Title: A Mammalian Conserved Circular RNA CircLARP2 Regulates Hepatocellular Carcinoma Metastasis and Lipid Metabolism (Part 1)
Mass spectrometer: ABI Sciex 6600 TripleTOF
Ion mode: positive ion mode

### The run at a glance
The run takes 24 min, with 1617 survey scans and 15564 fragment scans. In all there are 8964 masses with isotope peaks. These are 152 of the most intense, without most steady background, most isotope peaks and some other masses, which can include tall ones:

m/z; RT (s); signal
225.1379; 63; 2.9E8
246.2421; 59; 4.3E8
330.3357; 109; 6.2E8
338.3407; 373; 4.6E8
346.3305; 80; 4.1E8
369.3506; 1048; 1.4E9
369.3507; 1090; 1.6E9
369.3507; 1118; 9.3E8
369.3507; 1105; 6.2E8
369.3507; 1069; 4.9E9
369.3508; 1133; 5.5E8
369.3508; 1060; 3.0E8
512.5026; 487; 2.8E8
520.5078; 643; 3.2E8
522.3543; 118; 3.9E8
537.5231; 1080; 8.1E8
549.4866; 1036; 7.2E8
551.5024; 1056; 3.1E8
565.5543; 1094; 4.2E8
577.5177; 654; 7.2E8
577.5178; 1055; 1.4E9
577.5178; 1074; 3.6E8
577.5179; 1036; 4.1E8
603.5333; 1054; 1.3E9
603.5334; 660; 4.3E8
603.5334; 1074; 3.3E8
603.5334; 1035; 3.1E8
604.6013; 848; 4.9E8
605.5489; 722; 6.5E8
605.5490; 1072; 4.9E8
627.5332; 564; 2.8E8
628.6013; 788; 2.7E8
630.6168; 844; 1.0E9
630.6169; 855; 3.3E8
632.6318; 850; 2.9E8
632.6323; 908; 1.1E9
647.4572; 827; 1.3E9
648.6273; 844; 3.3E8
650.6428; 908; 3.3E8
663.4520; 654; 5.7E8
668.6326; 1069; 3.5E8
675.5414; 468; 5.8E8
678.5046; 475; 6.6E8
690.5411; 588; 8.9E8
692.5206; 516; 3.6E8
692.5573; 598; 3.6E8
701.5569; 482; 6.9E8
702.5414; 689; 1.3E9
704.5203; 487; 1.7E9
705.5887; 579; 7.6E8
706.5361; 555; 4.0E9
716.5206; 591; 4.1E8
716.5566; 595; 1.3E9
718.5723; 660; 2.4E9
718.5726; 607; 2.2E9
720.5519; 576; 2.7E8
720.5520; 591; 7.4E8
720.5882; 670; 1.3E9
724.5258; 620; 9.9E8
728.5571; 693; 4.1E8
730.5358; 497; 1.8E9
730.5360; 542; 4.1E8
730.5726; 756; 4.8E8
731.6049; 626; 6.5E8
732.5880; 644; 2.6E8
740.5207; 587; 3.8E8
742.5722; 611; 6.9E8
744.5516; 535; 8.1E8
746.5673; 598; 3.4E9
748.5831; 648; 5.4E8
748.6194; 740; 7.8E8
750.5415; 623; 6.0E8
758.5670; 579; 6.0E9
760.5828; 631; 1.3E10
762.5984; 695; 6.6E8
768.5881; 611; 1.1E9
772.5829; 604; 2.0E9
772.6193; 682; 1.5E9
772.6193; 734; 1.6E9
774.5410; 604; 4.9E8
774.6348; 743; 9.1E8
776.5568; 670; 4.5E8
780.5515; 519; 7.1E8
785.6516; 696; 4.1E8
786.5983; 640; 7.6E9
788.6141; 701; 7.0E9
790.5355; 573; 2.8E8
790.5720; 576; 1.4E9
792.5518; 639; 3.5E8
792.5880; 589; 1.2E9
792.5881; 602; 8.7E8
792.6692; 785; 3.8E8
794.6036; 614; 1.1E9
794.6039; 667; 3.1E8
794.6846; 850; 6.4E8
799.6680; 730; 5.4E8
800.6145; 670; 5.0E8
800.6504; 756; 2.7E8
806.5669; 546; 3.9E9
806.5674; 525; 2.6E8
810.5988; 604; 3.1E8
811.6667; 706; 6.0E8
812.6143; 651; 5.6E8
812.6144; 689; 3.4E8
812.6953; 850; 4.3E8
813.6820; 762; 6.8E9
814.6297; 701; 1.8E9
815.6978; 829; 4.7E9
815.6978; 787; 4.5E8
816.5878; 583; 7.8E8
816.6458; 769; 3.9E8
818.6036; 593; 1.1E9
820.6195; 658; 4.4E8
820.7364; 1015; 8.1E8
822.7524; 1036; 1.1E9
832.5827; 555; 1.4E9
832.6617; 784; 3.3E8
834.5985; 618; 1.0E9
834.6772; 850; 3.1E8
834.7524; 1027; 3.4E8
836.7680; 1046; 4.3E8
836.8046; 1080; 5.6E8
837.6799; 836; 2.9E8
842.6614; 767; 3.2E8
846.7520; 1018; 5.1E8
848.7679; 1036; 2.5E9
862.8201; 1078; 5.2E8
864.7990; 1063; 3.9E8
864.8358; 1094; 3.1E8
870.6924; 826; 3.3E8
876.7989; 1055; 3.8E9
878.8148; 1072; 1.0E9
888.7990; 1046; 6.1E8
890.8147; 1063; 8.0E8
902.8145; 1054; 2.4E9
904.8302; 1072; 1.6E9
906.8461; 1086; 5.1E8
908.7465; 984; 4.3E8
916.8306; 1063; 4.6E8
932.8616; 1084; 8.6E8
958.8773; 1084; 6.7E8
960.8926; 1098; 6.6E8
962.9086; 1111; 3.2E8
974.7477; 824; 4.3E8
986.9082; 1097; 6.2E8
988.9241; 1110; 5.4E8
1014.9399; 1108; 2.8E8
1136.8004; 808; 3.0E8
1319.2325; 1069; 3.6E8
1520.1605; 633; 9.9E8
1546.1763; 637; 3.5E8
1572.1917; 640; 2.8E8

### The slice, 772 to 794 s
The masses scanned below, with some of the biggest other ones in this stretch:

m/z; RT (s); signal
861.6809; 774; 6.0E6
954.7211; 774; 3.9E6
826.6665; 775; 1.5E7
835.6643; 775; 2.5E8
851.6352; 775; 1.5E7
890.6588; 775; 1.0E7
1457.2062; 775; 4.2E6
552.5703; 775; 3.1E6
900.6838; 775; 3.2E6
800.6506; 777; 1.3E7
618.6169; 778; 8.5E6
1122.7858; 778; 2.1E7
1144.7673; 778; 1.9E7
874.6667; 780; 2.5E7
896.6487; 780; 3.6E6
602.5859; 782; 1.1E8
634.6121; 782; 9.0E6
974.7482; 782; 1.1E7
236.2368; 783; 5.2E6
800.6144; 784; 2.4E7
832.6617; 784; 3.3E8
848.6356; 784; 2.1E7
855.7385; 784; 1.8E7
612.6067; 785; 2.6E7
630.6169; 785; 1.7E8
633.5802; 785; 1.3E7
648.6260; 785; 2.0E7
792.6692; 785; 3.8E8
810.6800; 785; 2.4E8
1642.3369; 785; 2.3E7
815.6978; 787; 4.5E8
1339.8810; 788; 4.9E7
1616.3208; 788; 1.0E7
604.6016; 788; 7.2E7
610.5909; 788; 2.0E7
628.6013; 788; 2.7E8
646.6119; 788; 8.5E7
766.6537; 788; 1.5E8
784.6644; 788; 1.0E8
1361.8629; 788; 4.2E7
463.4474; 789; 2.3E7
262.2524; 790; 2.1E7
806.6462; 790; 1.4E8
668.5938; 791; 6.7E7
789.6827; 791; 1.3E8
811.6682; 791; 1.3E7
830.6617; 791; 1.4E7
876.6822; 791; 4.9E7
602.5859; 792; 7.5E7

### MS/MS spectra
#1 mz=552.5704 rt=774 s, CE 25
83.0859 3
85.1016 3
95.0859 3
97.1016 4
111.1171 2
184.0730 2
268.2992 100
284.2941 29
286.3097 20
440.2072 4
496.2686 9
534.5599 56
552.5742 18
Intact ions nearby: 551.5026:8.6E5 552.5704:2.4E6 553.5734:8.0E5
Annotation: Ion C36H74NO2+, likely [M+H]+ of C36H73NO2; structure open. Confidence 0.96.
Assigned peaks: 552.5742 precursor; 534.5599 C36H72NO+; 286.3097 C18H40NO+; 284.2941 C18H38NO+; 268.2992 C18H38N+; 97.1016 C7H13+

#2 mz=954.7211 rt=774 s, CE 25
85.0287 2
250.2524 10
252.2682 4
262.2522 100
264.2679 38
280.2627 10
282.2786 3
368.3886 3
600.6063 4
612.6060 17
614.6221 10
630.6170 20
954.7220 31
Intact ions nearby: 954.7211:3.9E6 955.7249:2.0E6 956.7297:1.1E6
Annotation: Tentatively the lipid Hex2Cer 42:2;O2 (C54H101NO13, [M+H-H2O]+). Confidence 0.65.
Assigned peaks: 954.7220 precursor; 630.6170 C42H80NO2+; 614.6221 C42H80NO+; 600.6063 C41H78NO+; 264.2679 C18H34N+; 262.2522 C18H32N+; 250.2524 C17H32N+

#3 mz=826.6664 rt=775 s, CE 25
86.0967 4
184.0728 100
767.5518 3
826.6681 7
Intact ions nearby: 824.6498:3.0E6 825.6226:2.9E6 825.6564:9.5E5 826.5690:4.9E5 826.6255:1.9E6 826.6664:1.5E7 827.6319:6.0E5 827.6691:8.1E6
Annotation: Lipid: PC O-40:3 (C48H92NO7P, [M+H]+). Sum composition; the individual chains are not resolved.
Assigned peaks: 826.6681 precursor; 184.0728 C5H15NO4P+; 86.0967 C5H12N+

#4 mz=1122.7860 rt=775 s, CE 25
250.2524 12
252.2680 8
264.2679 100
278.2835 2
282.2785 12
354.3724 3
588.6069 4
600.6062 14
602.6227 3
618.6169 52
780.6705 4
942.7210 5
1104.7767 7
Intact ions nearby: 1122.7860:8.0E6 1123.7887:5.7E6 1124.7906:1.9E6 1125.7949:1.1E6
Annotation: Ion C59H112NO18+, likely [M+H]+ of C59H111NO18; structure open. Confidence 0.99. Class: Sphingolipids.
Assigned peaks: 1104.7767 C59H110NO17+; 780.6705 C47H90NO7+; 618.6169 C41H80NO2+; 282.2785 C18H36NO+; 264.2679 C18H34N+; 252.2680 C17H34N+; 250.2524 C17H32N+
Ranked candidates for C59H111NO18 [M+H]+: CCCCCCCCCCCCCC=CC(O)C(COC1OC(CO)C(OC2OC(CO)C(OC3OC(CO)C(O)C(O)C3O)C(O)C2O)C(O)C1O)NC(=O)CCCCCCCCCCCCCCCCCCCCCC, p=12%; iGb3Cer d18:1/23:0, CCCCCCCCCCCCCC=CC(O)C(COC1OC(CO)C(OC2OC(CO)C(O)C(OC3OC(CO)C(O)C(O)C3O)C2O)C(O)C1O)NC(=O)CCCCCCCCCCCCCCCCCCCCCC, p=10%; CCCCCCCCCCCCCC=CC(O)C(COC1OC(COC2OC(CO)C(OC3OC(CO)C(O)C(O)C3O)C(O)C2O)C(O)C(O)C1O)NC(=O)CCCCCCCCCCCCCCCCCCCCCC (in silico), p=9%; CCCCCCCCCCCCCCC=CC(O)C(COC1OC(COC2OC(CO)C(OC3OC(CO)C(O)C(O)C3O)C(O)C2O)C(O)C(O)C1O)NC(=O)CCCCCCCCCCCCCCCCCCCCC, p=3%; none of these, p=66%

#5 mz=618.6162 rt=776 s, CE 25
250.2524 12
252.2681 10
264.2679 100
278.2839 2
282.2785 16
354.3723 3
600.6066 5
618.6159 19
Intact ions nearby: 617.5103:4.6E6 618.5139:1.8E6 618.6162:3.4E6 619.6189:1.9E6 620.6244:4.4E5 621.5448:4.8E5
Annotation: Appears at about the same time as scan 4, which has this ion among its fragments, so it may be a piece broken off in the ion source. Going by this scan only: Ion formula C41H80NO2+; adduct and structure open. Confidence 1.00. Class: Sphingolipids.
Assigned peaks: 618.6159 precursor; 600.6066 C41H78NO+; 282.2785 C18H36NO+; 264.2679 C18H34N+; 252.2681 C17H34N+; 250.2524 C17H32N+

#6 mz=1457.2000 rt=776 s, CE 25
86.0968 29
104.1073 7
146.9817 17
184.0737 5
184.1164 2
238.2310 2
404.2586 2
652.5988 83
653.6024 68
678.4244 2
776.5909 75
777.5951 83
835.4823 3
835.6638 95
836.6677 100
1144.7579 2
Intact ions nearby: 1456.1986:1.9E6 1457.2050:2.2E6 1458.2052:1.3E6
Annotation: Small ions: 104.1073 C5H14NO+, 86.0968 C5H12N+. Formula: undetermined. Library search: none.

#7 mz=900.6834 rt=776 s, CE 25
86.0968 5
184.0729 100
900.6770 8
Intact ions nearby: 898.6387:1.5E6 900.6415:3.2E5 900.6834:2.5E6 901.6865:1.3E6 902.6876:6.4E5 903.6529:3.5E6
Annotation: Ion formula C54H95NO7P+; adduct and structure open. Confidence 0.93.
Assigned peaks: 900.6770 precursor; 184.0729 C5H15NO4P+; 86.0968 C5H12N+

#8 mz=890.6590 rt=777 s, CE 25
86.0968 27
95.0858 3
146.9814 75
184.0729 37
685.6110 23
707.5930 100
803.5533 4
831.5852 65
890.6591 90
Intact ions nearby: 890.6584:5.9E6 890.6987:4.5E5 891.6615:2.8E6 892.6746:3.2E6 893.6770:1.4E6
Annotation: Ion formula C50H94NNaO8P+; adduct and structure open.

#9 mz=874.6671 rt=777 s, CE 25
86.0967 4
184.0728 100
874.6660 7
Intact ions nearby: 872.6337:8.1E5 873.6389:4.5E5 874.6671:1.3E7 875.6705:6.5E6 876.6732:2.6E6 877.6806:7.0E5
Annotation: [M+H]+ of PC O-44:7, C52H92NO7P (rule-based lipid annotation).
Assigned peaks: 874.6660 precursor; 184.0728 C5H15NO4P+; 86.0967 C5H12N+

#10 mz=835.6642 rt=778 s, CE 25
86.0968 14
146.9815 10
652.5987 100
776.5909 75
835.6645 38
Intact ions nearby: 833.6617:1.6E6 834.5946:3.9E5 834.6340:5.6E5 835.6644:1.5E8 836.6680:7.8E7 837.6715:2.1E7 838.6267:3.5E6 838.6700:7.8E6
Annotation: [M+Na]+ of SM 42:2;O2, C47H93N2O6P. Confidence 0.96.
Assigned peaks: 835.6645 precursor; 776.5909 C44H84NNaO6P+; 652.5987 C42H79NNaO2+; 146.9815 C2H5NaO4P+; 86.0968 C5H12N+

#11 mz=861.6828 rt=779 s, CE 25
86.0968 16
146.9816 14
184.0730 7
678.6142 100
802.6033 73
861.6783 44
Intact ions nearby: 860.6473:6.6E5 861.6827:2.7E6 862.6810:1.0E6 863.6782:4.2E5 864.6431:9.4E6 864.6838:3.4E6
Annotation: Ion formula probably C49H95N2NaO6P+. This ion alone may not settle the call.

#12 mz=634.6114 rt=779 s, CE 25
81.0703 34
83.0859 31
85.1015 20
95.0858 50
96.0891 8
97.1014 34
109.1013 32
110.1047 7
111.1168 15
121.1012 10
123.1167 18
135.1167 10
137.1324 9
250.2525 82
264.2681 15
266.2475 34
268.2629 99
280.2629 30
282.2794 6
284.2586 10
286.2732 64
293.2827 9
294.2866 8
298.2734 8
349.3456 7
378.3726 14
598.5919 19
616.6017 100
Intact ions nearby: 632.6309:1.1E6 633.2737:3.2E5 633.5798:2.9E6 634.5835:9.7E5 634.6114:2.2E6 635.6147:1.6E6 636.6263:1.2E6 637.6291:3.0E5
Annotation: [M+H]+ of Cer 41:2;O2, C41H79NO3. Confidence 0.92.
Assigned peaks: 616.6017 C41H78NO2+; 598.5919 C41H76NO+; 378.3726 C25H48NO+; 298.2734 C18H36NO2+; 284.2586 C17H34NO2+; 282.2794 C18H36NO+; 280.2629 C18H34NO+; 268.2629 C17H34NO+; 266.2475 C17H32NO+; 264.2681 C18H34N+; 250.2525 C17H32N+; 137.1324 C10H17+; 135.1167 C10H15+; 123.1167 C9H15+; 121.1012 C9H13+; 111.1168 C8H15+; 109.1013 C8H13+; 97.1014 C7H13+; 95.0858 C7H11+; 85.1015 C6H13+; 83.0859 C6H11+; 81.0703 C6H9+

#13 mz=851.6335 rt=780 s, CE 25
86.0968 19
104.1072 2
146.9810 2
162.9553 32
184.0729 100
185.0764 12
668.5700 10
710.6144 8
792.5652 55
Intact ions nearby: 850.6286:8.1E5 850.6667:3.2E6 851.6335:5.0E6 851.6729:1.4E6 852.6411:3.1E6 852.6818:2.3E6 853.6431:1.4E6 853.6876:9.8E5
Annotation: Elutes with scan 10, and the two masses fit one molecule, C47H93N2O6P, as [M+Na]+ there and [M+K]+ here. From this scan alone: Ion formula probably C49H89NO8P+. Confidence 0.89. Class: Glycerophospholipids. The selected precursor is its M+1 isotope peak.

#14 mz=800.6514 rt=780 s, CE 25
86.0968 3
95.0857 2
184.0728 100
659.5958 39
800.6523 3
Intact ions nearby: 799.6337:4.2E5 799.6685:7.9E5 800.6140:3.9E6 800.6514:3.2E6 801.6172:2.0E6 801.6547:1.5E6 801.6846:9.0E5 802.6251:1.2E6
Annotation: Probably PC O-38:2, C46H90NO7P, as [M+H]+. Confidence 0.85. The spectrum may be mixed.
Assigned peaks: 800.6523 precursor; 659.5958 C43H79O4+; 184.0728 C5H15NO4P+

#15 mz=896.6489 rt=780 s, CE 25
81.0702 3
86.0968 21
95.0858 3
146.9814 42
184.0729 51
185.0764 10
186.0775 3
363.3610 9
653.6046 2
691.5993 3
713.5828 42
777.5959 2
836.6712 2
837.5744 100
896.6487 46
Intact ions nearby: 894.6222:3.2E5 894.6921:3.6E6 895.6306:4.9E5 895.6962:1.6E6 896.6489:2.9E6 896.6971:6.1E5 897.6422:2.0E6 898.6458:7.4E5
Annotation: Comes out with scan 9, and together they fit one molecule, C52H92NO7P, as [M+H]+ there and [M+Na]+ here. That would make the ion C52H92NNaO7P+.
Assigned peaks: 896.6487 precursor; 363.3610 C23H48NaO+; 146.9814 C2H5NaO4P+; 86.0968 C5H12N+

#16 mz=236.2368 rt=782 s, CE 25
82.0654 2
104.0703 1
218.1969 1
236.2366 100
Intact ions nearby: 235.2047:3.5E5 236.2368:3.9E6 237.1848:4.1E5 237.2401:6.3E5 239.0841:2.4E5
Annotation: Ion formula C16H30N+; adduct and structure open. Confidence 0.96.
Assigned peaks: 236.2366 precursor; 82.0654 C5H8N+

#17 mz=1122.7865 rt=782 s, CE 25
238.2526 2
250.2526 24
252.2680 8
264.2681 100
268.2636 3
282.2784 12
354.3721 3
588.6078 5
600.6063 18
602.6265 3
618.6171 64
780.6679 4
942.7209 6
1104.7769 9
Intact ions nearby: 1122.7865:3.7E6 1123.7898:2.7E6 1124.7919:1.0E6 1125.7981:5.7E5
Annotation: Ion C59H112NO18+, likely [M+H]+ of C59H111NO18; structure open. Confidence 0.99. Class: Sphingolipids.
Assigned peaks: 1104.7769 C59H110NO17+; 618.6171 C41H80NO2+; 282.2784 C18H36NO+; 264.2681 C18H34N+; 252.2680 C17H34N+; 250.2526 C17H32N+
Ranked candidates for C59H111NO18 [M+H]+: CCCCCCCCCCCCCC=CC(O)C(COC1OC(CO)C(OC2OC(CO)C(OC3OC(CO)C(O)C(O)C3O)C(O)C2O)C(O)C1O)NC(=O)CCCCCCCCCCCCCCCCCCCCCC, p=12%; iGb3Cer d18:1/23:0, CCCCCCCCCCCCCC=CC(O)C(COC1OC(CO)C(OC2OC(CO)C(O)C(OC3OC(CO)C(O)C(O)C3O)C2O)C(O)C1O)NC(=O)CCCCCCCCCCCCCCCCCCCCCC, p=10%; CCCCCCCCCCCCCC=CC(O)C(COC1OC(COC2OC(CO)C(OC3OC(CO)C(O)C(O)C3O)C(O)C2O)C(O)C(O)C1O)NC(=O)CCCCCCCCCCCCCCCCCCCCCC (in silico), p=9%; CCCCCCCCCCCCCCC=CC(O)C(COC1OC(COC2OC(CO)C(OC3OC(CO)C(O)C(O)C3O)C(O)C2O)C(O)C(O)C1O)NC(=O)CCCCCCCCCCCCCCCCCCCCC, p=3%; none of these, p=66%

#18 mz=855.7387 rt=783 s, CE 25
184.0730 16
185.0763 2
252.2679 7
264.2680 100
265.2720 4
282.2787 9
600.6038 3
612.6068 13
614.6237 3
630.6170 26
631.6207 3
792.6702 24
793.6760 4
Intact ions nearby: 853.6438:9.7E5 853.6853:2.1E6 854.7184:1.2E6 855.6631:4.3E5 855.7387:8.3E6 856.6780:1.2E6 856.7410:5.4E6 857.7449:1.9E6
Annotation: Ion C50H99N2O8+, likely [M+NH4]+ of C50H95NO8; structure open. Confidence 0.91. Class: Sphingolipids.
Assigned peaks: 792.6702 C48H90NO7+; 630.6170 C42H80NO2+; 282.2787 C18H36NO+; 264.2680 C18H34N+; 252.2679 C17H34N+

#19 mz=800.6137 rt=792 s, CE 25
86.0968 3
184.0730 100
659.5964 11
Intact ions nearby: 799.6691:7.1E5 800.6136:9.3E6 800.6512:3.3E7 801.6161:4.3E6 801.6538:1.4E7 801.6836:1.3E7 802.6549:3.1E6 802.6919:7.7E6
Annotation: Ion formula C45H87NO8P+; adduct and structure open. Confidence 0.98. Class: Glycerophospholipids.
Assigned peaks: 659.5964 C43H79O4+; 184.0730 C5H15NO4P+

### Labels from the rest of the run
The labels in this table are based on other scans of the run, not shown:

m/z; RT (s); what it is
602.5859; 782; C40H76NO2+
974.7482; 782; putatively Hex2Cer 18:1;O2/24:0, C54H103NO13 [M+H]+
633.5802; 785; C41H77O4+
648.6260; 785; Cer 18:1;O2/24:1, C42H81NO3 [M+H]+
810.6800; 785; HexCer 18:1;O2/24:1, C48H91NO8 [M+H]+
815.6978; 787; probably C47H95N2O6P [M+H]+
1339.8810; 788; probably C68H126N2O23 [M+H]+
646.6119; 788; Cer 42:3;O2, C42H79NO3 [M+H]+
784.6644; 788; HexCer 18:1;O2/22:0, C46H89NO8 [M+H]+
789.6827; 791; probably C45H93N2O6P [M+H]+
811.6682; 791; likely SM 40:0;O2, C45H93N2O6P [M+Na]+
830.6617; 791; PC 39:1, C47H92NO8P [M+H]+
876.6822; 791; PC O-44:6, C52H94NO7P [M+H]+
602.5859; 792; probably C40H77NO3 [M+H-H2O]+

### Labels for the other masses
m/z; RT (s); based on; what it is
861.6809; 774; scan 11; tentatively C49H95N2NaO6P+
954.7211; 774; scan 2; tentatively Hex2Cer 42:2;O2, C54H101NO13 [M+H-H2O]+
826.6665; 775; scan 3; PC O-40:3, C48H92NO7P [M+H]+
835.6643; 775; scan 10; SM 42:2;O2, C47H93N2O6P [M+Na]+
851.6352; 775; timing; probably [M+K]+ of the molecule that gives 835.6643 (SM 42:2;O2)
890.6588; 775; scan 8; probably C50H94NNaO8P+
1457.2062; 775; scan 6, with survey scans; probably an isotope peak of 1456.2003
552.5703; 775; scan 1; probably C36H73NO2 [M+H]+
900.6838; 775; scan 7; C54H95NO7P+
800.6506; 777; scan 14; likely PC O-38:2, C46H90NO7P [M+H]+ (the spectrum may be mixed)
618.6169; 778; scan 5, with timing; C41H80NO2+, probably an in-source fragment of the molecule that gives 1122.7858 (C59H111NO18)
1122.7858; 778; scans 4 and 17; probably C59H111NO18 [M+H]+
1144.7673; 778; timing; probably [M+Na]+ of the molecule that gives 1122.7858 (C59H111NO18)
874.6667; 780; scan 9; PC O-44:7, C52H92NO7P [M+H]+
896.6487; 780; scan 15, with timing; probably [M+Na]+ of the molecule that gives 874.6667 (PC O-44:7)
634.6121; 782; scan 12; Cer 41:2;O2, C41H79NO3 [M+H]+
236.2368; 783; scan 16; C16H30N+
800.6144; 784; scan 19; C45H87NO8P+
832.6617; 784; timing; probably [M+Na]+ of the molecule that gives 810.6800 (HexCer 18:1;O2/24:1)
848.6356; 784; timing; probably [M+K]+ of the molecule that gives 810.6800 (HexCer 18:1;O2/24:1)
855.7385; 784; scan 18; probably C50H95NO8 [M+NH4]+
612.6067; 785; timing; probably [M+H-2H2O]+ of the molecule that gives 648.6260 (Cer 18:1;O2/24:1)
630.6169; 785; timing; probably [M+H-H2O]+ of the molecule that gives 648.6260 (Cer 18:1;O2/24:1)
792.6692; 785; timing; probably [M+H-H2O]+ of the molecule that gives 810.6800 (HexCer 18:1;O2/24:1)
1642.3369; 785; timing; probably [2M+Na]+ of the molecule that gives 810.6800 (HexCer 18:1;O2/24:1)
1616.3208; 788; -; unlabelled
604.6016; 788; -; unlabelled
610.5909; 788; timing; probably [M+H-2H2O]+ of the molecule that gives 646.6119 (Cer 42:3;O2)
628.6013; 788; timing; probably [M+H-H2O]+ of the molecule that gives 646.6119 (Cer 42:3;O2)
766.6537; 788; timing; probably [M+H-H2O]+ of the molecule that gives 784.6644 (HexCer 18:1;O2/22:0)
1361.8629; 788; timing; probably [M+Na]+ of the molecule that gives 1339.8810 (C68H126N2O23)
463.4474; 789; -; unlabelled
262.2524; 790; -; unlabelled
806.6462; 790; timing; probably [M+Na]+ of the molecule that gives 784.6644 (HexCer 18:1;O2/22:0)
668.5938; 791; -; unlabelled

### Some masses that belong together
- At 775 s, 2 masses probably come from one molecule, SM 42:2;O2 (C47H93N2O6P): 835.6643 [M+Na]+ and 851.6352 [M+K]+.
- At 778 s, 3 masses probably come from one molecule, C59H111NO18: 1122.7858 [M+H]+, 1144.7673 [M+Na]+ and 618.6169 fragment.
- At 780 s, 2 masses probably come from one molecule, PC O-44:7 (C52H92NO7P): 874.6667 [M+H]+ and 896.6487 [M+Na]+.
- At 785 s, 5 masses probably come from one molecule, HexCer 18:1;O2/24:1 (C48H91NO8): 810.6800 [M+H]+, 832.6617 [M+Na]+, 848.6356 [M+K]+, 792.6692 [M+H-H2O]+ and 1642.3369 [2M+Na]+.
- At 785 s, 3 masses probably come from one molecule, Cer 18:1;O2/24:1 (C42H81NO3): 648.6260 [M+H]+, 630.6169 [M+H-H2O]+ and 612.6067 [M+H-2H2O]+.
- At 788 s, 2 masses probably come from one molecule, C68H126N2O23: 1339.8810 [M+H]+ and 1361.8629 [M+Na]+.
- At 788 s, 3 masses probably come from one molecule, HexCer 18:1;O2/22:0 (C46H89NO8): 784.6644 [M+H]+, 806.6462 [M+Na]+ and 766.6537 [M+H-H2O]+.
- At 788 s, 3 masses probably come from one molecule, Cer 42:3;O2 (C42H79NO3): 646.6119 [M+H]+, 628.6013 [M+H-H2O]+ and 610.5909 [M+H-2H2O]+.